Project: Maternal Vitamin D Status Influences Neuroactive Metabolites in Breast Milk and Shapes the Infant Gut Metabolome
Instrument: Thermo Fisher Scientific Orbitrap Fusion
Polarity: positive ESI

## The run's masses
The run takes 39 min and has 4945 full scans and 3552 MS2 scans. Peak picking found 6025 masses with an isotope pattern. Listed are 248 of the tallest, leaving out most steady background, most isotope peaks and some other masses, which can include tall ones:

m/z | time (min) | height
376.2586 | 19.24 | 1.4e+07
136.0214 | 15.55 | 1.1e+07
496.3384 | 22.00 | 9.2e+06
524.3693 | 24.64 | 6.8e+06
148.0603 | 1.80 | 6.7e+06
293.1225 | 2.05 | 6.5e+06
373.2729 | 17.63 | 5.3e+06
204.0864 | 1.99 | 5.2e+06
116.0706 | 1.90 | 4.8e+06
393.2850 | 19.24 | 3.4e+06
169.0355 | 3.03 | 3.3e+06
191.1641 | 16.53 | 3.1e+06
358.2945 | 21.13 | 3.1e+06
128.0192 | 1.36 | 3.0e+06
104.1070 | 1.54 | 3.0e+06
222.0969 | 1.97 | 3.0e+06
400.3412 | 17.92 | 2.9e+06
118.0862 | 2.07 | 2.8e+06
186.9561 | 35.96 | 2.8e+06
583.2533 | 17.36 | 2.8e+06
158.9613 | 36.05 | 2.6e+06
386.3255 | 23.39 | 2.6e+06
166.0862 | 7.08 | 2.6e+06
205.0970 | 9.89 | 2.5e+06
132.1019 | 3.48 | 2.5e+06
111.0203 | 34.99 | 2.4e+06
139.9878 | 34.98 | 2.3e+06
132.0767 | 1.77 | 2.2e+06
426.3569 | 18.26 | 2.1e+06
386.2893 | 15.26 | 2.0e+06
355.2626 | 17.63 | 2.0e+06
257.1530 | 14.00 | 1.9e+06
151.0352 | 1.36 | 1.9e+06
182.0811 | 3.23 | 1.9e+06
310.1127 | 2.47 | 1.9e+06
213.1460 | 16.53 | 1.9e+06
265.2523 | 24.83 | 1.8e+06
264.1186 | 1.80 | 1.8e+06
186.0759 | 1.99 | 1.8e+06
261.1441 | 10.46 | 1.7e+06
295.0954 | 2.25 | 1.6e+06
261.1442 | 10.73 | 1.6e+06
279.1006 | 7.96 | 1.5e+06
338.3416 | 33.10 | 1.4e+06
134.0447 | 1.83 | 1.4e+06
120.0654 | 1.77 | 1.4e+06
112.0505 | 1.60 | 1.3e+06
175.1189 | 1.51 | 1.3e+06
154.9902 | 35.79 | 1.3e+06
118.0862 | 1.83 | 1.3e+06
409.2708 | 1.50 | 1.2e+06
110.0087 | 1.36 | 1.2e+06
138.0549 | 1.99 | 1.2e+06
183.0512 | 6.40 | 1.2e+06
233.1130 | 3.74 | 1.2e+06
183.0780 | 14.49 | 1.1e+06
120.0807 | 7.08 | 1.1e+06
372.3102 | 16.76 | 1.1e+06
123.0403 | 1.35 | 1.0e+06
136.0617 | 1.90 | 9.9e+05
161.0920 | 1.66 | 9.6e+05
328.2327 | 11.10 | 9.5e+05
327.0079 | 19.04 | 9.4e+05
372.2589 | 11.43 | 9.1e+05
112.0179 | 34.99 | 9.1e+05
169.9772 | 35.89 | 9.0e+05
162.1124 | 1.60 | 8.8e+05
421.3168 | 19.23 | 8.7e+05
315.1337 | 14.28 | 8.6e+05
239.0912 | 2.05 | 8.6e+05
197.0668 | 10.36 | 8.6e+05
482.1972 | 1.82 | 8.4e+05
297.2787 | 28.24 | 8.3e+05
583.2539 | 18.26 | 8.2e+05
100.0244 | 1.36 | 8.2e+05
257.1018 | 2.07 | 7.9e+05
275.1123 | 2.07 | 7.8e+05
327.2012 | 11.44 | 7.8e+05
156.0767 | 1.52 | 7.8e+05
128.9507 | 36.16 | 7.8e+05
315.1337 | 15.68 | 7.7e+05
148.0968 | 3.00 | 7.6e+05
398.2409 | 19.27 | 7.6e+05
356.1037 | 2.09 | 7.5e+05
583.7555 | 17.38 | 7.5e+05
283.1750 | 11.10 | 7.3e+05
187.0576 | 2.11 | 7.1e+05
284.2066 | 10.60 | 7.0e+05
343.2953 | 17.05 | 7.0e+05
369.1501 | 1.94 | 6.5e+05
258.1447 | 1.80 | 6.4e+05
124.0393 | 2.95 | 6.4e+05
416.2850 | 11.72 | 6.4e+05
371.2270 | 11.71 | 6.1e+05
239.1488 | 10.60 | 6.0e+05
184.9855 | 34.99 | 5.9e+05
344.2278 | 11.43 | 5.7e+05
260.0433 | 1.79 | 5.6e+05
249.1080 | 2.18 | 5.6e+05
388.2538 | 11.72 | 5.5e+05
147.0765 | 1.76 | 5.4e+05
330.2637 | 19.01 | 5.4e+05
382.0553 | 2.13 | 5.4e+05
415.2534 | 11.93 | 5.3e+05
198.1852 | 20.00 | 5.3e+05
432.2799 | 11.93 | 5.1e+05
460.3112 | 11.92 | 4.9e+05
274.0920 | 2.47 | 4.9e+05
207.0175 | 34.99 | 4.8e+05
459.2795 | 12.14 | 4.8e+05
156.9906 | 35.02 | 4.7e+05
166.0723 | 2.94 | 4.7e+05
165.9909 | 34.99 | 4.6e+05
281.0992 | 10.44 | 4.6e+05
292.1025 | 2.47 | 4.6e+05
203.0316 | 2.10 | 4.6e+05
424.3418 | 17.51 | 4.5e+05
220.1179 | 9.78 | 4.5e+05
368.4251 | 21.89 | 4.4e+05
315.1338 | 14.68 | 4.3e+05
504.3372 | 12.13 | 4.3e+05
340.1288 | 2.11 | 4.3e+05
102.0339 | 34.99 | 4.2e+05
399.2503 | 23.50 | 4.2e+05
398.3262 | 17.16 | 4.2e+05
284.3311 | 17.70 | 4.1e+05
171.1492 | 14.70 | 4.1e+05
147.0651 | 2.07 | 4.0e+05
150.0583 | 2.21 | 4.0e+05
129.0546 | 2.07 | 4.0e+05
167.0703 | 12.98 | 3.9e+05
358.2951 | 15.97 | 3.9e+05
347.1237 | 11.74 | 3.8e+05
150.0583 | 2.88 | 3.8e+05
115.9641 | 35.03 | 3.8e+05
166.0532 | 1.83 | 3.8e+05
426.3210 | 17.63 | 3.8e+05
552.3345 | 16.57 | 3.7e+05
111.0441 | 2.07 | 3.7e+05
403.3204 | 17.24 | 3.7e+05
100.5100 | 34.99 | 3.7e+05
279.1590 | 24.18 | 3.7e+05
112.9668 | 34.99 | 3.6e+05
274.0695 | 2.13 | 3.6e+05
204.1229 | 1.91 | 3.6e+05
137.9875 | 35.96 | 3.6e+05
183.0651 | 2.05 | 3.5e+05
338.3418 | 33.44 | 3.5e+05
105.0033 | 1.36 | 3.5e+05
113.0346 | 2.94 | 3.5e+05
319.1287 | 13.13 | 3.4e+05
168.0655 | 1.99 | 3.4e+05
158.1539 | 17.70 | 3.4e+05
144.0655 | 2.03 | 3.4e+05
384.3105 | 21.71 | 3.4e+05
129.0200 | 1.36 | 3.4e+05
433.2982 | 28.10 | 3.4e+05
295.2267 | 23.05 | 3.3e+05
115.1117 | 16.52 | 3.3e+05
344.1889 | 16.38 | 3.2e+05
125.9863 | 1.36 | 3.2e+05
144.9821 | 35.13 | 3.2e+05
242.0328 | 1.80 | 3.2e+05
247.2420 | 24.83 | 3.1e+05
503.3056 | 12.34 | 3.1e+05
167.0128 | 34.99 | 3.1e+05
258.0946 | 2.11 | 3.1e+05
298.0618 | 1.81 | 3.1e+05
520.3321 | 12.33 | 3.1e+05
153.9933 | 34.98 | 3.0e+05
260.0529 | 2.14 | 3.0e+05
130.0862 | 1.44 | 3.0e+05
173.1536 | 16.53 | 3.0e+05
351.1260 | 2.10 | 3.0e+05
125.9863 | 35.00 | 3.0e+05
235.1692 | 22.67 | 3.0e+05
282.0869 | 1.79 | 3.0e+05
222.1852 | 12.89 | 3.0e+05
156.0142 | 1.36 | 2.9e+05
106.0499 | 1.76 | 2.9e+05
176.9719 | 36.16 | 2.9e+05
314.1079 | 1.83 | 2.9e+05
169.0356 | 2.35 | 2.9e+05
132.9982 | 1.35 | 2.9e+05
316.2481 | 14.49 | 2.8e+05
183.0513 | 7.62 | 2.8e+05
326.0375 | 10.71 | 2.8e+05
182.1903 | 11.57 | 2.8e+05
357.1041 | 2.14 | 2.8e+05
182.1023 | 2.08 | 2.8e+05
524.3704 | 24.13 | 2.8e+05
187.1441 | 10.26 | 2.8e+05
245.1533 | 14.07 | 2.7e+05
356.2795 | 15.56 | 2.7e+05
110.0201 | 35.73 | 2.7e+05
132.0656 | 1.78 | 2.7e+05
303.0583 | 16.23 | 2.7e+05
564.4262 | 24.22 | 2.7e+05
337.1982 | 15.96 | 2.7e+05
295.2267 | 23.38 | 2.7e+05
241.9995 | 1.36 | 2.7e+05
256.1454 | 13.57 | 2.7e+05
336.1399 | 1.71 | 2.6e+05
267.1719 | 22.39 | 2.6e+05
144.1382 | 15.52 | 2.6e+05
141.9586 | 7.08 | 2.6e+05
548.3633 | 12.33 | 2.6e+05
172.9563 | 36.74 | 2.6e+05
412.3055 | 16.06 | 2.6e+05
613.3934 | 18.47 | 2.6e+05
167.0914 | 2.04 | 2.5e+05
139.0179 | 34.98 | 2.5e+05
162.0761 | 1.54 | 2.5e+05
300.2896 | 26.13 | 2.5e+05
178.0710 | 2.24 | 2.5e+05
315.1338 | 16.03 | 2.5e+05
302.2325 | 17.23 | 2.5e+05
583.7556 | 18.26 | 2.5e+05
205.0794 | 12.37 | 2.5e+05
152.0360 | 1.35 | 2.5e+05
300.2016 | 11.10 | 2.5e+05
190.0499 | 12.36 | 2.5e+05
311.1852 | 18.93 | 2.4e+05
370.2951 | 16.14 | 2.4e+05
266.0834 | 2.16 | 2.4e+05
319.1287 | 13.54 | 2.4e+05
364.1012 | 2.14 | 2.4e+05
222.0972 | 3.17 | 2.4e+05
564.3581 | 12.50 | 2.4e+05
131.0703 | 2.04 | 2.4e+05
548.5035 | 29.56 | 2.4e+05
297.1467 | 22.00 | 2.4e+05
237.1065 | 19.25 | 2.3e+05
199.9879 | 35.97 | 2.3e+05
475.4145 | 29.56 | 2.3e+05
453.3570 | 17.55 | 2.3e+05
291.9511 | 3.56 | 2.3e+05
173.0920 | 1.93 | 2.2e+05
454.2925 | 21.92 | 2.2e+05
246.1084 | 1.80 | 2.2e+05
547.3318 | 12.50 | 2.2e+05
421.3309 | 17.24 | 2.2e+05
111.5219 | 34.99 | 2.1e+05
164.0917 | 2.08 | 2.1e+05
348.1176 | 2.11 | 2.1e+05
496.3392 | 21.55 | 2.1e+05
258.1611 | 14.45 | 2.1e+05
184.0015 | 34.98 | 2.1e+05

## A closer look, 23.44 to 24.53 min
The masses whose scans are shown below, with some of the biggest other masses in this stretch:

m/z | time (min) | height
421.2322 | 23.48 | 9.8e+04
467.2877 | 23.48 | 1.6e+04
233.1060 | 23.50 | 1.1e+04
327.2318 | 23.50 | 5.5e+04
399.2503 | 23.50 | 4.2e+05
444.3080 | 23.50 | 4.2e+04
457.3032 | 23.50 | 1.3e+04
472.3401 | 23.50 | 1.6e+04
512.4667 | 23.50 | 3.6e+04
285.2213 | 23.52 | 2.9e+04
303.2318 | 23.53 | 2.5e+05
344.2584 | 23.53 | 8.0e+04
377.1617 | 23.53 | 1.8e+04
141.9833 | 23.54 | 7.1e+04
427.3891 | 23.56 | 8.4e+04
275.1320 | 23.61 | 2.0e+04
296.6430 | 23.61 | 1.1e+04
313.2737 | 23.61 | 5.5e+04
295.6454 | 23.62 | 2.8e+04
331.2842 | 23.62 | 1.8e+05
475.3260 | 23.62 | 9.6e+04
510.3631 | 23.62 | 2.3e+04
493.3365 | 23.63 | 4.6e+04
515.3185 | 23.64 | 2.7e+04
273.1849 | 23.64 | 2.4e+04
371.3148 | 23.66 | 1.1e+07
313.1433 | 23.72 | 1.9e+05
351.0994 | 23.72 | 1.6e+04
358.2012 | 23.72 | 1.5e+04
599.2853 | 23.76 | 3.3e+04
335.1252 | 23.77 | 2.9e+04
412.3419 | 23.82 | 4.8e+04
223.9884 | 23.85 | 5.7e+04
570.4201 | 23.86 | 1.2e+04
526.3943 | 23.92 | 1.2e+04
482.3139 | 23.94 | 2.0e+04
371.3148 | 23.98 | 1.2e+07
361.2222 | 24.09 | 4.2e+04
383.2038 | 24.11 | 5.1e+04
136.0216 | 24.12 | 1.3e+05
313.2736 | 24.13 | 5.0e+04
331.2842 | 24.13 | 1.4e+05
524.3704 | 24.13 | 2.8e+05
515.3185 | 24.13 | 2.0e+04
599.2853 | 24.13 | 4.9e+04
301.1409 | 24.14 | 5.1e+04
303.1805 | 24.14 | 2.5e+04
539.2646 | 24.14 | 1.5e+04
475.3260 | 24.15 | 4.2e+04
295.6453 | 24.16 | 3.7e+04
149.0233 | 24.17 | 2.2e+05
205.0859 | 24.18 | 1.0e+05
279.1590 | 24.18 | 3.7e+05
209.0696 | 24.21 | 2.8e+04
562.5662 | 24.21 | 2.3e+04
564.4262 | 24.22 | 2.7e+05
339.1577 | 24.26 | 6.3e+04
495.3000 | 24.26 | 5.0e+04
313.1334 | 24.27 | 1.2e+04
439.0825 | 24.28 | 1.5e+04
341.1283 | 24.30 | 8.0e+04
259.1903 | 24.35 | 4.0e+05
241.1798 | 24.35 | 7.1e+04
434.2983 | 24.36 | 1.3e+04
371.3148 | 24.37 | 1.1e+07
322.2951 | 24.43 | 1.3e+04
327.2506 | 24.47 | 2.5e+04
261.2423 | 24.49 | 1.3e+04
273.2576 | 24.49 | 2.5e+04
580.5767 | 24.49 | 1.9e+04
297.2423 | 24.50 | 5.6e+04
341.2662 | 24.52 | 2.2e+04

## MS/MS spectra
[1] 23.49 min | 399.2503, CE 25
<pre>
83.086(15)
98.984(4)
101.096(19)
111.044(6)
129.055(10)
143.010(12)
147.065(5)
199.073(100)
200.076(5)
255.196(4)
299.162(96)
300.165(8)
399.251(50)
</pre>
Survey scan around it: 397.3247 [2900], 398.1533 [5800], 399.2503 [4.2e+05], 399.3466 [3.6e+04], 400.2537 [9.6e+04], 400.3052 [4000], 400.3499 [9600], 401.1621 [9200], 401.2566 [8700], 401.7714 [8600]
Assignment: Neutral formula C18H39O7P ([M+H]+); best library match Tri(butoxyethyl)phosphate, SMILES O(CCOCCCC)P(=O)(OCCOCCCC)OCCOCCCC. No standard was run, so an isomer is possible.
Annotated peaks: m/z 83.086 C6H11+; m/z 98.984 H4O4P+; m/z 101.096 C6H13O+ (piece *CCOCCCC); m/z 143.010 C2H8O5P+; m/z 199.073 C6H16O5P+; m/z 299.162 C12H28O6P+ (piece *OP(=O)(OCCOCCCC)OCCOCCCC); m/z 399.251 precursor

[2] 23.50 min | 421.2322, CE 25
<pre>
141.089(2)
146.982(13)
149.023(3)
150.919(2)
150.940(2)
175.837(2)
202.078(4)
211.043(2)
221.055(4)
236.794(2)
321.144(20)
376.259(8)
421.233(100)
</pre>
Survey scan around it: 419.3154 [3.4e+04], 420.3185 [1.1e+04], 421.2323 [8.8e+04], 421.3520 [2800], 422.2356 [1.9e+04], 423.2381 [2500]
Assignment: Elutes with scan 1, and together they fit one molecule, C18H39O7P, as [M+H]+ there and [M+Na]+ here. [M+Na]+ of C18H39O7P; a weak lead is Tri(butoxyethyl)phosphate, CCCCOCCOP(=O)(OCCOCCCC)OCCOCCCC or something close to it. (p = 0.66). Likely class: Organic phosphoric acids and derivatives.
Annotated peaks: m/z 141.089 C6H14NaO2+; m/z 146.982 C2H5NaO4P+; m/z 221.055 C6H15NaO5P+; m/z 321.144 C12H27NaO6P+; m/z 421.233 precursor

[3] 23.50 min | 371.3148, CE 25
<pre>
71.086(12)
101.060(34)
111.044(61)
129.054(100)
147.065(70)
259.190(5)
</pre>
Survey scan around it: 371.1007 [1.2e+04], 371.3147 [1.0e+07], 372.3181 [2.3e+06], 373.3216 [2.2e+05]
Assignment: Di(2-ethylhexyl) adipate, C22H42O4, [M+H]+, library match (level 2). SMILES CCCCC(CC)COC(=O)CCCCC(=O)OCC(CC)CCCC No standard was run, so an isomer is possible.
Annotated peaks: m/z 71.086 C5H11+; m/z 101.060 C5H9O2+; m/z 111.044 C6H7O2+; m/z 129.054 C6H9O3+; m/z 147.065 C6H11O4+; m/z 259.190 C14H27O4+ (piece *OC(=O)CCCCC(=O)OCC(CC)CCCC)

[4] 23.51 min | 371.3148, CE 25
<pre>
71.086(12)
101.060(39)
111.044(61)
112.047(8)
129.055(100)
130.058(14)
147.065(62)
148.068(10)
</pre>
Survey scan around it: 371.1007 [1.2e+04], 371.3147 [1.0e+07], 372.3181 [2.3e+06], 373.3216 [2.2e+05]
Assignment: Di(2-ethylhexyl) adipate, C22H42O4, [M+H]+, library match (level 2). SMILES CCCCC(CC)COC(=O)CCCCC(=O)OCC(CC)CCCC.
Annotated peaks: m/z 71.086 C5H11+; m/z 101.060 C5H9O2+; m/z 111.044 C6H7O2+; m/z 129.055 C6H9O3+; m/z 147.065 C6H11O4+

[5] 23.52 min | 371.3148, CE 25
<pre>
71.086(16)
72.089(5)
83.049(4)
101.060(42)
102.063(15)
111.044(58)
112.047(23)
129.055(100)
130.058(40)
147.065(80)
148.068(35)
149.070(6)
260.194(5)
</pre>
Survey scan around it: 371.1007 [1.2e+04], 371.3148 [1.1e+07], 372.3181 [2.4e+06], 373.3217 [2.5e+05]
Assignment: Level 3: C22H42O4 | [M+H]+ | Di(2-ethylhexyl) adipate or isomer | CCCCC(CC)COC(=O)CCCCC(=O)OCC(CC)CCCC.
Annotated peaks: m/z 71.086 C5H11+; m/z 83.049 C5H7O+; m/z 101.060 C5H9O2+; m/z 111.044 C6H7O2+; m/z 129.055 C6H9O3+; m/z 147.065 C6H11O4+

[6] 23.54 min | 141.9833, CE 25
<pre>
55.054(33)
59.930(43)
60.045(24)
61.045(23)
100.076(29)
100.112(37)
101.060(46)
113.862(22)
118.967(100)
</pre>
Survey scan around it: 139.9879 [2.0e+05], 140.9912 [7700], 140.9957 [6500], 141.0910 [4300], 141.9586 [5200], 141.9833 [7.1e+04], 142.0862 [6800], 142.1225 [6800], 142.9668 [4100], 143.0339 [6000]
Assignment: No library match. No confident formula.

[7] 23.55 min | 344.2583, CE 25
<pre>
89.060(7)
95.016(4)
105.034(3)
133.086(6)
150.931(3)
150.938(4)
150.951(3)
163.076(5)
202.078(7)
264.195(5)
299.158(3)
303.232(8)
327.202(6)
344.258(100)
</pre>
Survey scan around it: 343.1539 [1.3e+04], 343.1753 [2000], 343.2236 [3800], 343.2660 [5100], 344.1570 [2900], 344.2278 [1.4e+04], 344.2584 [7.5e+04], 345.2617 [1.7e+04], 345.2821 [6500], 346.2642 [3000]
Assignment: Best ion formula, uncertain: C22H34NO2+.

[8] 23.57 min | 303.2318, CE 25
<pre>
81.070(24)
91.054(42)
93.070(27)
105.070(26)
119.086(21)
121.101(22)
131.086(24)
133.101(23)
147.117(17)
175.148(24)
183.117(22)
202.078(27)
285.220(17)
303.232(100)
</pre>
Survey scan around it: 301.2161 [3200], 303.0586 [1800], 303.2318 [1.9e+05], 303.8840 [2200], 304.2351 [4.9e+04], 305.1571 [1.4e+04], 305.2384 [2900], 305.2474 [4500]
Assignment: Ion formula C20H31O2+; adduct and structure open. (p = 1.00).
Annotated peaks: m/z 81.070 C6H9+; m/z 91.054 C7H7+; m/z 93.070 C7H9+; m/z 105.070 C8H9+; m/z 119.086 C9H11+; m/z 121.101 C9H13+; m/z 131.086 C10H11+; m/z 133.101 C10H13+; m/z 147.117 C11H15+; m/z 175.148 C13H19+; m/z 285.220 C20H29O+ (loss of H2O); m/z 303.232 precursor

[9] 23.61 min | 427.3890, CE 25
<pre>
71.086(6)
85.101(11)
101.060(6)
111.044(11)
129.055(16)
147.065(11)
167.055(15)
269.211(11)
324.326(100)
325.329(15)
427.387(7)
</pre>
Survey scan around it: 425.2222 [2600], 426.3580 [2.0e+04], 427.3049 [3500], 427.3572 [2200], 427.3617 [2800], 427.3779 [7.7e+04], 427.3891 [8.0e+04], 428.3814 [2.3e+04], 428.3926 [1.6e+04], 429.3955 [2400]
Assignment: Best ion formula, uncertain: C25H51N2O3+. (p = 0.54) The spectrum may be mixed.
Annotated peaks: m/z 71.086 C5H11+; m/z 85.101 C6H13+; m/z 101.060 C5H9O2+; m/z 111.044 C6H7O2+; m/z 129.055 C6H9O3+; m/z 269.211 C16H29O3+; m/z 324.326 C21H42NO+; m/z 427.387 precursor
Candidates for C25H50N2O3 [M+H]+, with the chance of each: carboxymethyl-dimethyl-[3-(octadecanoylamino)propyl]azanium, CCCCCCCCCCCCCCCCCC(=O)NCCC[N+](C)(C)CC(=O)[O-]: 0.23; CC(C)CCCCCCCCCCCCCCC(=O)NCCC[N+](C)(C)CC(=O)[O-]: 0.03; something else: 0.74

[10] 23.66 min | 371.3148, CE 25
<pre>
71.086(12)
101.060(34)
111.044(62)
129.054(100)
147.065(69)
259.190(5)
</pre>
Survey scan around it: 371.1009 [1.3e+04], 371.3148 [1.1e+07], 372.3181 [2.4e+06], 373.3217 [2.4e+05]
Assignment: C22H42O4, seen as [M+H]+. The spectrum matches Di(2-ethylhexyl) adipate, C(CCC(=O)OCC(CC)CCCC)CC(=O)OCC(CC)CCCC (MSI level 2). Regioisomers cannot be ruled out by MS2.
Annotated peaks: m/z 71.086 C5H11+; m/z 101.060 C5H9O2+; m/z 111.044 C6H7O2+; m/z 129.054 C6H9O3+; m/z 147.065 C6H11O4+; m/z 259.190 C14H27O4+ (piece *OC(=O)CCCCC(=O)OCC(CC)CCCC)

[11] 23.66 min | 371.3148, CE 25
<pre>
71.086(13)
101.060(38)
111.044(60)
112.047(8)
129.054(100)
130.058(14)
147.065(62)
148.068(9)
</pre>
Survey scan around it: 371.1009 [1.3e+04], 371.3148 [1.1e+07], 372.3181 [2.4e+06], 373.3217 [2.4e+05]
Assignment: [M+H]+ of Di(2-ethylhexyl) adipate (C22H42O4); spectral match. CCCCC(CC)COC(=O)CCCCC(=O)OCC(CC)CCCC.
Annotated peaks: m/z 71.086 C5H11+; m/z 101.060 C5H9O2+; m/z 111.044 C6H7O2+; m/z 129.054 C6H9O3+; m/z 147.065 C6H11O4+

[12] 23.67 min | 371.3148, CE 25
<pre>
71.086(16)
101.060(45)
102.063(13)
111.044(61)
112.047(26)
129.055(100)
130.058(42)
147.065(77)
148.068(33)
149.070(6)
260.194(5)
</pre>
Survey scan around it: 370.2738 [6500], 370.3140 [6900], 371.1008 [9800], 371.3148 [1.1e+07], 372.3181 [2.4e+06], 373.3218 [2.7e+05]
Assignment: C22H42O4, [M+H]+: Di(2-ethylhexyl) adipate or an isomer (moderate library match). CCCCC(CC)COC(=O)CCCCC(=O)OCC(CC)CCCC.
Annotated peaks: m/z 71.086 C5H11+; m/z 101.060 C5H9O2+; m/z 111.044 C6H7O2+; m/z 129.055 C6H9O3+; m/z 147.065 C6H11O4+

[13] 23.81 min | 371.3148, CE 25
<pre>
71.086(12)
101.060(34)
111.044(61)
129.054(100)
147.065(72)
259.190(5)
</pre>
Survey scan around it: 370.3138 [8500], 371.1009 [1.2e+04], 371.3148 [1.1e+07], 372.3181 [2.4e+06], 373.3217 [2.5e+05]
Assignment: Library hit: Di(2-ethylhexyl) adipate; C22H42O4; [M+H]+; CCCCC(CC)COC(=O)CCCCC(=O)OCC(CC)CCCC.
Annotated peaks: m/z 71.086 C5H11+; m/z 101.060 C5H9O2+; m/z 111.044 C6H7O2+; m/z 129.054 C6H9O3+; m/z 147.065 C6H11O4+; m/z 259.190 C14H27O4+ (piece *OC(=O)CCCCC(=O)OCC(CC)CCCC)

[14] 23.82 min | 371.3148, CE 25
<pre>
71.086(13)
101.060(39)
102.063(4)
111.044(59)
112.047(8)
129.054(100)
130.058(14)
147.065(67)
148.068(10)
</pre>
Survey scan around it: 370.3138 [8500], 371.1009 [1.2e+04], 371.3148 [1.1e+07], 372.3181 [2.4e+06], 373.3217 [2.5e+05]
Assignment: Putatively Di(2-ethylhexyl) adipate (C22H42O4, [M+H]+): C(OC(=O)CCCCC(=O)OCC(CC)CCCC)C(CC)CCCC A positional isomer or stereoisomer could give the same spectrum.
Annotated peaks: m/z 71.086 C5H11+; m/z 101.060 C5H9O2+; m/z 111.044 C6H7O2+; m/z 129.054 C6H9O3+; m/z 147.065 C6H11O4+

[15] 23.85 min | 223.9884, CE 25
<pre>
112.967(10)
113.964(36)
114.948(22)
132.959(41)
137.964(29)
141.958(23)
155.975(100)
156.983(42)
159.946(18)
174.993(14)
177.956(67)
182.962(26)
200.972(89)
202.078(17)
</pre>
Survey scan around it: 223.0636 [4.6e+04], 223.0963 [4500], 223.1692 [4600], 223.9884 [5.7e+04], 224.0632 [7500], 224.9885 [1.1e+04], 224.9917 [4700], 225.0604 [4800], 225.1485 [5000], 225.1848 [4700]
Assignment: Likely inorganic or metal-containing ion. (p = 0.80)

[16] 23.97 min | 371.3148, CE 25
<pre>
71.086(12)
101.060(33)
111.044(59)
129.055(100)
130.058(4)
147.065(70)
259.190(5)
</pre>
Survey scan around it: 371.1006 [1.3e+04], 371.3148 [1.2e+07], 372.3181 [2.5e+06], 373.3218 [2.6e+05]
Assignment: Di(2-ethylhexyl) adipate, C22H42O4, [M+H]+, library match (level 2). SMILES CCCCC(CC)COC(=O)CCCCC(=O)OCC(CC)CCCC Stereochemistry is not determined.
Annotated peaks: m/z 71.086 C5H11+; m/z 101.060 C5H9O2+; m/z 111.044 C6H7O2+; m/z 129.055 C6H9O3+; m/z 147.065 C6H11O4+; m/z 259.190 C14H27O4+ (piece *OC(=O)CCCCC(=O)OCC(CC)CCCC)

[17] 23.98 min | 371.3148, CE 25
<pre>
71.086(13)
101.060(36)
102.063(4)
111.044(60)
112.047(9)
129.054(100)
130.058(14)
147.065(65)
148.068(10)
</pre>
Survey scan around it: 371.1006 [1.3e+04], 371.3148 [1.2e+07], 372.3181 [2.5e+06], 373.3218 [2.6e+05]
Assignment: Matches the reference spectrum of Di(2-ethylhexyl) adipate. Formula C22H42O4, ion [M+H]+, structure CCCCC(CC)COC(=O)CCCCC(=O)OCC(CC)CCCC.
Annotated peaks: m/z 71.086 C5H11+; m/z 101.060 C5H9O2+; m/z 111.044 C6H7O2+; m/z 129.054 C6H9O3+; m/z 147.065 C6H11O4+

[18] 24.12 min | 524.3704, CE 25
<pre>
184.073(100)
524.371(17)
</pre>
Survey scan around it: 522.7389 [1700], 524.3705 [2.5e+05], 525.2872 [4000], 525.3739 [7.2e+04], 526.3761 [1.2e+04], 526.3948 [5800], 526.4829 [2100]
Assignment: Ion formula C26H55NO7P+; adduct and structure open. (p = 1.00). Likely class: Glycerophospholipids.
Annotated peaks: m/z 184.073 C5H15NO4P+; m/z 524.371 precursor

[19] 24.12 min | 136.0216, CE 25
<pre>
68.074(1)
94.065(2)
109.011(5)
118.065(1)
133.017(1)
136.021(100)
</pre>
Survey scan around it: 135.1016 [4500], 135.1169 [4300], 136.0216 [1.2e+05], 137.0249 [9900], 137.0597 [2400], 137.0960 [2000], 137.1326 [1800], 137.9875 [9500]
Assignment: Ion formula C7H6NS+; adduct and structure open. (p = 0.94).
Annotated peaks: m/z 109.011 C6H5S+ (loss of HCN); m/z 136.021 precursor

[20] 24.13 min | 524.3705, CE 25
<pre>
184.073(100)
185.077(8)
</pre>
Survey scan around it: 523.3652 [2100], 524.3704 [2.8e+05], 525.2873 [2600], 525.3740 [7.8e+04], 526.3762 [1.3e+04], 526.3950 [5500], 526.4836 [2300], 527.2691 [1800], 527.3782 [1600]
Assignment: Ion formula C26H55NO7P+; adduct and structure open. (p = 1.00).
Annotated peaks: m/z 184.073 C5H15NO4P+

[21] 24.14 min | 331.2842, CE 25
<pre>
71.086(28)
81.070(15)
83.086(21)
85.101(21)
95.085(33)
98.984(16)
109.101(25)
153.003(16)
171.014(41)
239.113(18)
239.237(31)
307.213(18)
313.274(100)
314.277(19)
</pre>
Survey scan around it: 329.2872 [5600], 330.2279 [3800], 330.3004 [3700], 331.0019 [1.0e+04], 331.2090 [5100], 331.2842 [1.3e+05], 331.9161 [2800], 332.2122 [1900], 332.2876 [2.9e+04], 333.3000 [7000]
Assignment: A weak lead: MG 16:0, C19H38O4, [M+H]+. (p = 0.56).
Annotated peaks: m/z 71.086 C5H11+; m/z 81.070 C6H9+; m/z 83.086 C6H11+; m/z 85.101 C6H13+; m/z 95.085 C7H11+; m/z 109.101 C8H13+; m/z 239.237 C16H31O+ (loss of C3H8O3); m/z 313.274 C19H37O3+ (loss of H2O)

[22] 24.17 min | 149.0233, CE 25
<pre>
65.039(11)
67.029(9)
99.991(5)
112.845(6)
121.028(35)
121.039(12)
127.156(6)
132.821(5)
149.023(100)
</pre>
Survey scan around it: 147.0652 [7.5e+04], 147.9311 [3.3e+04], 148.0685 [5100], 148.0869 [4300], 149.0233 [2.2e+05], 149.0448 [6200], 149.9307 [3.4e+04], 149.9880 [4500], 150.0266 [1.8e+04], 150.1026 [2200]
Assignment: Ion formula C8H5O3+; adduct and structure open. (p = 1.00).
Annotated peaks: m/z 65.039 C5H5+ (loss of C3O3); m/z 121.028 C7H5O2+ (loss of CO); m/z 149.023 precursor

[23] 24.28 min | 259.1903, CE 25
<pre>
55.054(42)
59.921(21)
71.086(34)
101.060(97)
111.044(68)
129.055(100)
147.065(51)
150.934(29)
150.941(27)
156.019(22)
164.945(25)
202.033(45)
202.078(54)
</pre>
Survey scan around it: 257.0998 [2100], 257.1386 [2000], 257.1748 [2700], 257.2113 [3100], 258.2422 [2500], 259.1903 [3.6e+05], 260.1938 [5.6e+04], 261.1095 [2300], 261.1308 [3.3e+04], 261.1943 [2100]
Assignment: Likely formula C14H26O4 ([M+H]+, ion C14H27O4+). (p = 0.96). Likely class: Fatty Acyls.
Annotated peaks: m/z 55.054 C4H7+; m/z 71.086 C5H11+; m/z 101.060 C5H9O2+; m/z 111.044 C6H7O2+; m/z 129.055 C6H9O3+; m/z 147.065 C6H11O4+

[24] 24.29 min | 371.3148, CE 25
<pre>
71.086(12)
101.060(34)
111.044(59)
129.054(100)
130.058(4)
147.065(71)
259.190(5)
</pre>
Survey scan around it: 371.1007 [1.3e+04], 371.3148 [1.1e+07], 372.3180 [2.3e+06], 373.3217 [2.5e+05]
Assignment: Neutral formula C22H42O4 ([M+H]+); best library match Di(2-ethylhexyl) adipate, SMILES CCCCC(CC)COC(=O)CCCCC(=O)OCC(CC)CCCC.
Annotated peaks: m/z 71.086 C5H11+; m/z 101.060 C5H9O2+; m/z 111.044 C6H7O2+; m/z 129.054 C6H9O3+; m/z 147.065 C6H11O4+; m/z 259.190 C14H27O4+ (piece *OC(=O)CCCCC(=O)OCC(CC)CCCC)

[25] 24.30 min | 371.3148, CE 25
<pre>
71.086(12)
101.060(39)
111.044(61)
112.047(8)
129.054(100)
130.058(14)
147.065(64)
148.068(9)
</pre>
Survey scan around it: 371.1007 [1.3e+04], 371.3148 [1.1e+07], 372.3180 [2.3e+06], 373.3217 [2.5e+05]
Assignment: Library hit: Di(2-ethylhexyl) adipate; C22H42O4; [M+H]+; CCCCC(CC)COC(=O)CCCCC(=O)OCC(CC)CCCC.
Annotated peaks: m/z 71.086 C5H11+; m/z 101.060 C5H9O2+; m/z 111.044 C6H7O2+; m/z 129.054 C6H9O3+; m/z 147.065 C6H11O4+

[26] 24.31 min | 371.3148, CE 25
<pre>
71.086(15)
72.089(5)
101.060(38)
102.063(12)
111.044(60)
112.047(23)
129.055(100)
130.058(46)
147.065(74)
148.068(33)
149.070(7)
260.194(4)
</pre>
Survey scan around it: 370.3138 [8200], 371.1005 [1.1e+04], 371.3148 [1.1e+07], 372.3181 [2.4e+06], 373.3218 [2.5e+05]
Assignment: [M+H]+ of C22H42O4. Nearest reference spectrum Di(2-ethylhexyl) adipate, CCCCC(CC)COC(=O)CCCCC(=O)OCC(CC)CCCC; the fit is partial, so an isomer is as likely.
Annotated peaks: m/z 71.086 C5H11+; m/z 101.060 C5H9O2+; m/z 111.044 C6H7O2+; m/z 129.055 C6H9O3+; m/z 147.065 C6H11O4+

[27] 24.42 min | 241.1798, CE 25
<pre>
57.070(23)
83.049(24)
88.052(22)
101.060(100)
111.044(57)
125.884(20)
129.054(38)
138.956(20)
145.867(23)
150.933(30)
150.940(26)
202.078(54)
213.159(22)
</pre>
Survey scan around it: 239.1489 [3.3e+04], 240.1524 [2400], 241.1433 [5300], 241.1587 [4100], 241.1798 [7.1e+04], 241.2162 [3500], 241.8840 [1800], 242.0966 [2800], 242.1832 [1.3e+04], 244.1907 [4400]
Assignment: Ion formula C14H25O3+; adduct and structure open. (p = 0.99).
Annotated peaks: m/z 57.070 C4H9+; m/z 83.049 C5H7O+; m/z 101.060 C5H9O2+; m/z 111.044 C6H7O2+; m/z 129.054 C6H9O3+

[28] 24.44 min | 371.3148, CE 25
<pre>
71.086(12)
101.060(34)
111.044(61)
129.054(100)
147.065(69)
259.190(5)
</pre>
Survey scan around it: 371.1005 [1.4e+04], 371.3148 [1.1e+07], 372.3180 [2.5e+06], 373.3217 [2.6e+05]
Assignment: Di(2-ethylhexyl) adipate, C22H42O4, [M+H]+, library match (level 2). SMILES C(CC)(CCCC)COC(=O)CCCCC(=O)OCC(CC)CCCC.
Annotated peaks: m/z 71.086 C5H11+; m/z 101.060 C5H9O2+; m/z 111.044 C6H7O2+; m/z 129.054 C6H9O3+; m/z 147.065 C6H11O4+; m/z 259.190 C14H27O4+ (piece *OC(=O)CCCCC(=O)OCC(CC)CCCC)

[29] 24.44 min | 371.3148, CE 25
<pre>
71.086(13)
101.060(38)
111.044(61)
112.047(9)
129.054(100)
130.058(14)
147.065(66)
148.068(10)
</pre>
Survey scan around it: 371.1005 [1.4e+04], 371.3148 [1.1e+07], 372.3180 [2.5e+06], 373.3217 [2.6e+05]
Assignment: Putatively Di(2-ethylhexyl) adipate (C22H42O4, [M+H]+): O=C(CCCCC(=O)OCC(CC)CCCC)OCC(CC)CCCC A positional isomer or stereoisomer could give the same spectrum.
Annotated peaks: m/z 71.086 C5H11+; m/z 101.060 C5H9O2+; m/z 111.044 C6H7O2+; m/z 129.054 C6H9O3+; m/z 147.065 C6H11O4+

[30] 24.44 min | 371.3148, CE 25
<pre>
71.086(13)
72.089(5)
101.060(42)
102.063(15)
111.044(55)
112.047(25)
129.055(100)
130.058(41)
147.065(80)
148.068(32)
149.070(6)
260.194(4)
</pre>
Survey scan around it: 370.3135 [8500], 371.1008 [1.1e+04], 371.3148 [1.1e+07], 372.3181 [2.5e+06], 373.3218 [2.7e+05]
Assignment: Formula C22H42O4, ion [M+H]+. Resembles Di(2-ethylhexyl) adipate (CCCCC(CC)COC(=O)CCCCC(=O)OCC(CC)CCCC) but not peak for peak; possibly an isomer.
Annotated peaks: m/z 71.086 C5H11+; m/z 101.060 C5H9O2+; m/z 111.044 C6H7O2+; m/z 129.055 C6H9O3+; m/z 147.065 C6H11O4+

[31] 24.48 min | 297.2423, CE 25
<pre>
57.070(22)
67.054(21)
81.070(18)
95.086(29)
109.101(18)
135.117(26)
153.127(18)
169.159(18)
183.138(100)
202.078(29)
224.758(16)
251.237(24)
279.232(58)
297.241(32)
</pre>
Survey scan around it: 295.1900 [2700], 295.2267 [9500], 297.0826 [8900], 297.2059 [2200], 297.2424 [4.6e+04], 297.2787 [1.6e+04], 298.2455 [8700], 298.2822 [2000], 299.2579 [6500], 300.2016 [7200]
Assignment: Ion formula C18H33O3+; adduct and structure open. (p = 1.00).
Annotated peaks: m/z 57.070 C4H9+; m/z 67.054 C5H7+; m/z 81.070 C6H9+; m/z 95.086 C7H11+; m/z 109.101 C8H13+; m/z 135.117 C10H15+; m/z 153.127 C10H17O+; m/z 169.159 C11H21O+; m/z 183.138 C11H19O2+; m/z 251.237 C17H31O+ (loss of CH2O2); m/z 279.232 C18H31O2+ (loss of H2O); m/z 297.241 precursor

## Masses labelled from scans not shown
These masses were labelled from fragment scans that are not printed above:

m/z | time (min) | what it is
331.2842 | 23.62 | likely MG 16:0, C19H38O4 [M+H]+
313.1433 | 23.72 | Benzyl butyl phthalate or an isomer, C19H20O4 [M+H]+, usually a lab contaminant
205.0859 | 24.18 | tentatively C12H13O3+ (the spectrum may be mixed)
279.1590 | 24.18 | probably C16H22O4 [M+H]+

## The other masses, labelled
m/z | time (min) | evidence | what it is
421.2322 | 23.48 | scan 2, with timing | probably [M+Na]+ of the molecule that gives 399.2503 (putatively Tri(butoxyethyl)phosphate), usually a lab contaminant
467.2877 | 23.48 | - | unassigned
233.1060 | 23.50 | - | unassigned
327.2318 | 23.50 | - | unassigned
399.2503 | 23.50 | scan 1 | putatively Tri(butoxyethyl)phosphate, C18H39O7P [M+H]+, usually a lab contaminant
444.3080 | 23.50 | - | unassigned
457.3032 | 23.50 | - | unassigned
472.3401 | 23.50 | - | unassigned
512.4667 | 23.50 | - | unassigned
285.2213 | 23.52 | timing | probably an in-source fragment of the molecule that gives 303.2318 (C20H31O2+)
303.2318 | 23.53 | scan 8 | C20H31O2+
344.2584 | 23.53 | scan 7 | tentatively C22H34NO2+
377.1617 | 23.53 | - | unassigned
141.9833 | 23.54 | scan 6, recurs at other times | unassigned (perhaps background, or a peak's tail)
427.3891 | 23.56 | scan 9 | tentatively C25H51N2O3+ (the spectrum may be mixed)
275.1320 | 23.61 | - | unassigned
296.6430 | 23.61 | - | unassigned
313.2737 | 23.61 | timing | probably [M+H-H2O]+ of the molecule that gives 331.2842 (likely MG 16:0)
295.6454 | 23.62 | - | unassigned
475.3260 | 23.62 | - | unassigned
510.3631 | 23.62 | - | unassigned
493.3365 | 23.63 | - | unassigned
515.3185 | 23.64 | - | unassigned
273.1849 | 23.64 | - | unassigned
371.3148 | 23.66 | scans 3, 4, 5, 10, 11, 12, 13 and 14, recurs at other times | putatively Di(2-ethylhexyl) adipate, C22H42O4 [M+H]+, usually a lab contaminant (perhaps background, or a peak's tail)
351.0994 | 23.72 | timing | probably [M+K]+ of the molecule that gives 313.1433 (Benzyl butyl phthalate or an isomer), usually a lab contaminant
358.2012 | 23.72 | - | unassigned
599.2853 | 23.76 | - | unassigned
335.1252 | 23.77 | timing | probably [M+Na]+ of the molecule that gives 313.1433 (Benzyl butyl phthalate or an isomer), usually a lab contaminant
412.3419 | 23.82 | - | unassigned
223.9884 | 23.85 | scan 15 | probably an inorganic or metal-containing ion
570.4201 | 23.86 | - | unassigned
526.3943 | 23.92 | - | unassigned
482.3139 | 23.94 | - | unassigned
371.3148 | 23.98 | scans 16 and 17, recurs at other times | putatively Di(2-ethylhexyl) adipate, C22H42O4 [M+H]+, usually a lab contaminant (perhaps background, or a peak's tail)
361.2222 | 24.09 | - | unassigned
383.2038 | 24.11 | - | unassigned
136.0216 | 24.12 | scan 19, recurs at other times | C7H6NS+ (perhaps background, or a peak's tail)
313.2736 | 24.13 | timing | probably [M+H-H2O]+ of the molecule that gives 331.2842 (tentatively MG 16:0)
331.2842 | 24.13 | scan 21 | tentatively MG 16:0, C19H38O4 [M+H]+
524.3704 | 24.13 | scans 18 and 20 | C26H55NO7P+
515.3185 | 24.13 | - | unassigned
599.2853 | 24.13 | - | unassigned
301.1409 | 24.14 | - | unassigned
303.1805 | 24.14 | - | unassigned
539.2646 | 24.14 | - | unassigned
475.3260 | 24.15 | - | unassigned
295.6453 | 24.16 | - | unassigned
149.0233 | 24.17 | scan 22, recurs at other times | C8H5O3+ (perhaps background, or a peak's tail)
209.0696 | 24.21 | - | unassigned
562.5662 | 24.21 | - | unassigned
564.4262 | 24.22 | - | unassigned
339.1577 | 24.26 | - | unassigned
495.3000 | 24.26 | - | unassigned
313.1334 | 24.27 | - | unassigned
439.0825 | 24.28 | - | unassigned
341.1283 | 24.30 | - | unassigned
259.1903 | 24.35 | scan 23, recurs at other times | probably C14H26O4 [M+H]+ (perhaps background, or a peak's tail)
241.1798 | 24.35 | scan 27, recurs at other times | C14H25O3+ (perhaps background, or a peak's tail)
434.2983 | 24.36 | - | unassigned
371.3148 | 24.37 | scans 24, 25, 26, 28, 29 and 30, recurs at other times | putatively Di(2-ethylhexyl) adipate, C22H42O4 [M+H]+, usually a lab contaminant (perhaps background, or a peak's tail)
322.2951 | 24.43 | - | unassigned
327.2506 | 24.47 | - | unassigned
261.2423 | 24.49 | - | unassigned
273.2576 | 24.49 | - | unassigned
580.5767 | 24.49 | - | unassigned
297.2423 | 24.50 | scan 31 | C18H33O3+
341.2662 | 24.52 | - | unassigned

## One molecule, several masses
- At 23.50 min, 2 masses probably come from one molecule, putatively Tri(butoxyethyl)phosphate (C18H39O7P), usually a lab contaminant: 399.2503 [M+H]+ and 421.2322 [M+Na]+.
- At 23.62 min, 2 masses probably come from one molecule, likely MG 16:0 (C19H38O4): 331.2842 [M+H]+ and 313.2737 [M+H-H2O]+.
- At 23.72 min, 3 masses probably come from one molecule, Benzyl butyl phthalate or an isomer (C19H20O4), usually a lab contaminant: 313.1433 [M+H]+, 335.1252 [M+Na]+ and 351.0994 [M+K]+.
- At 24.13 min, 2 masses probably come from one molecule, tentatively MG 16:0 (C19H38O4): 331.2842 [M+H]+ and 313.2736 [M+H-H2O]+.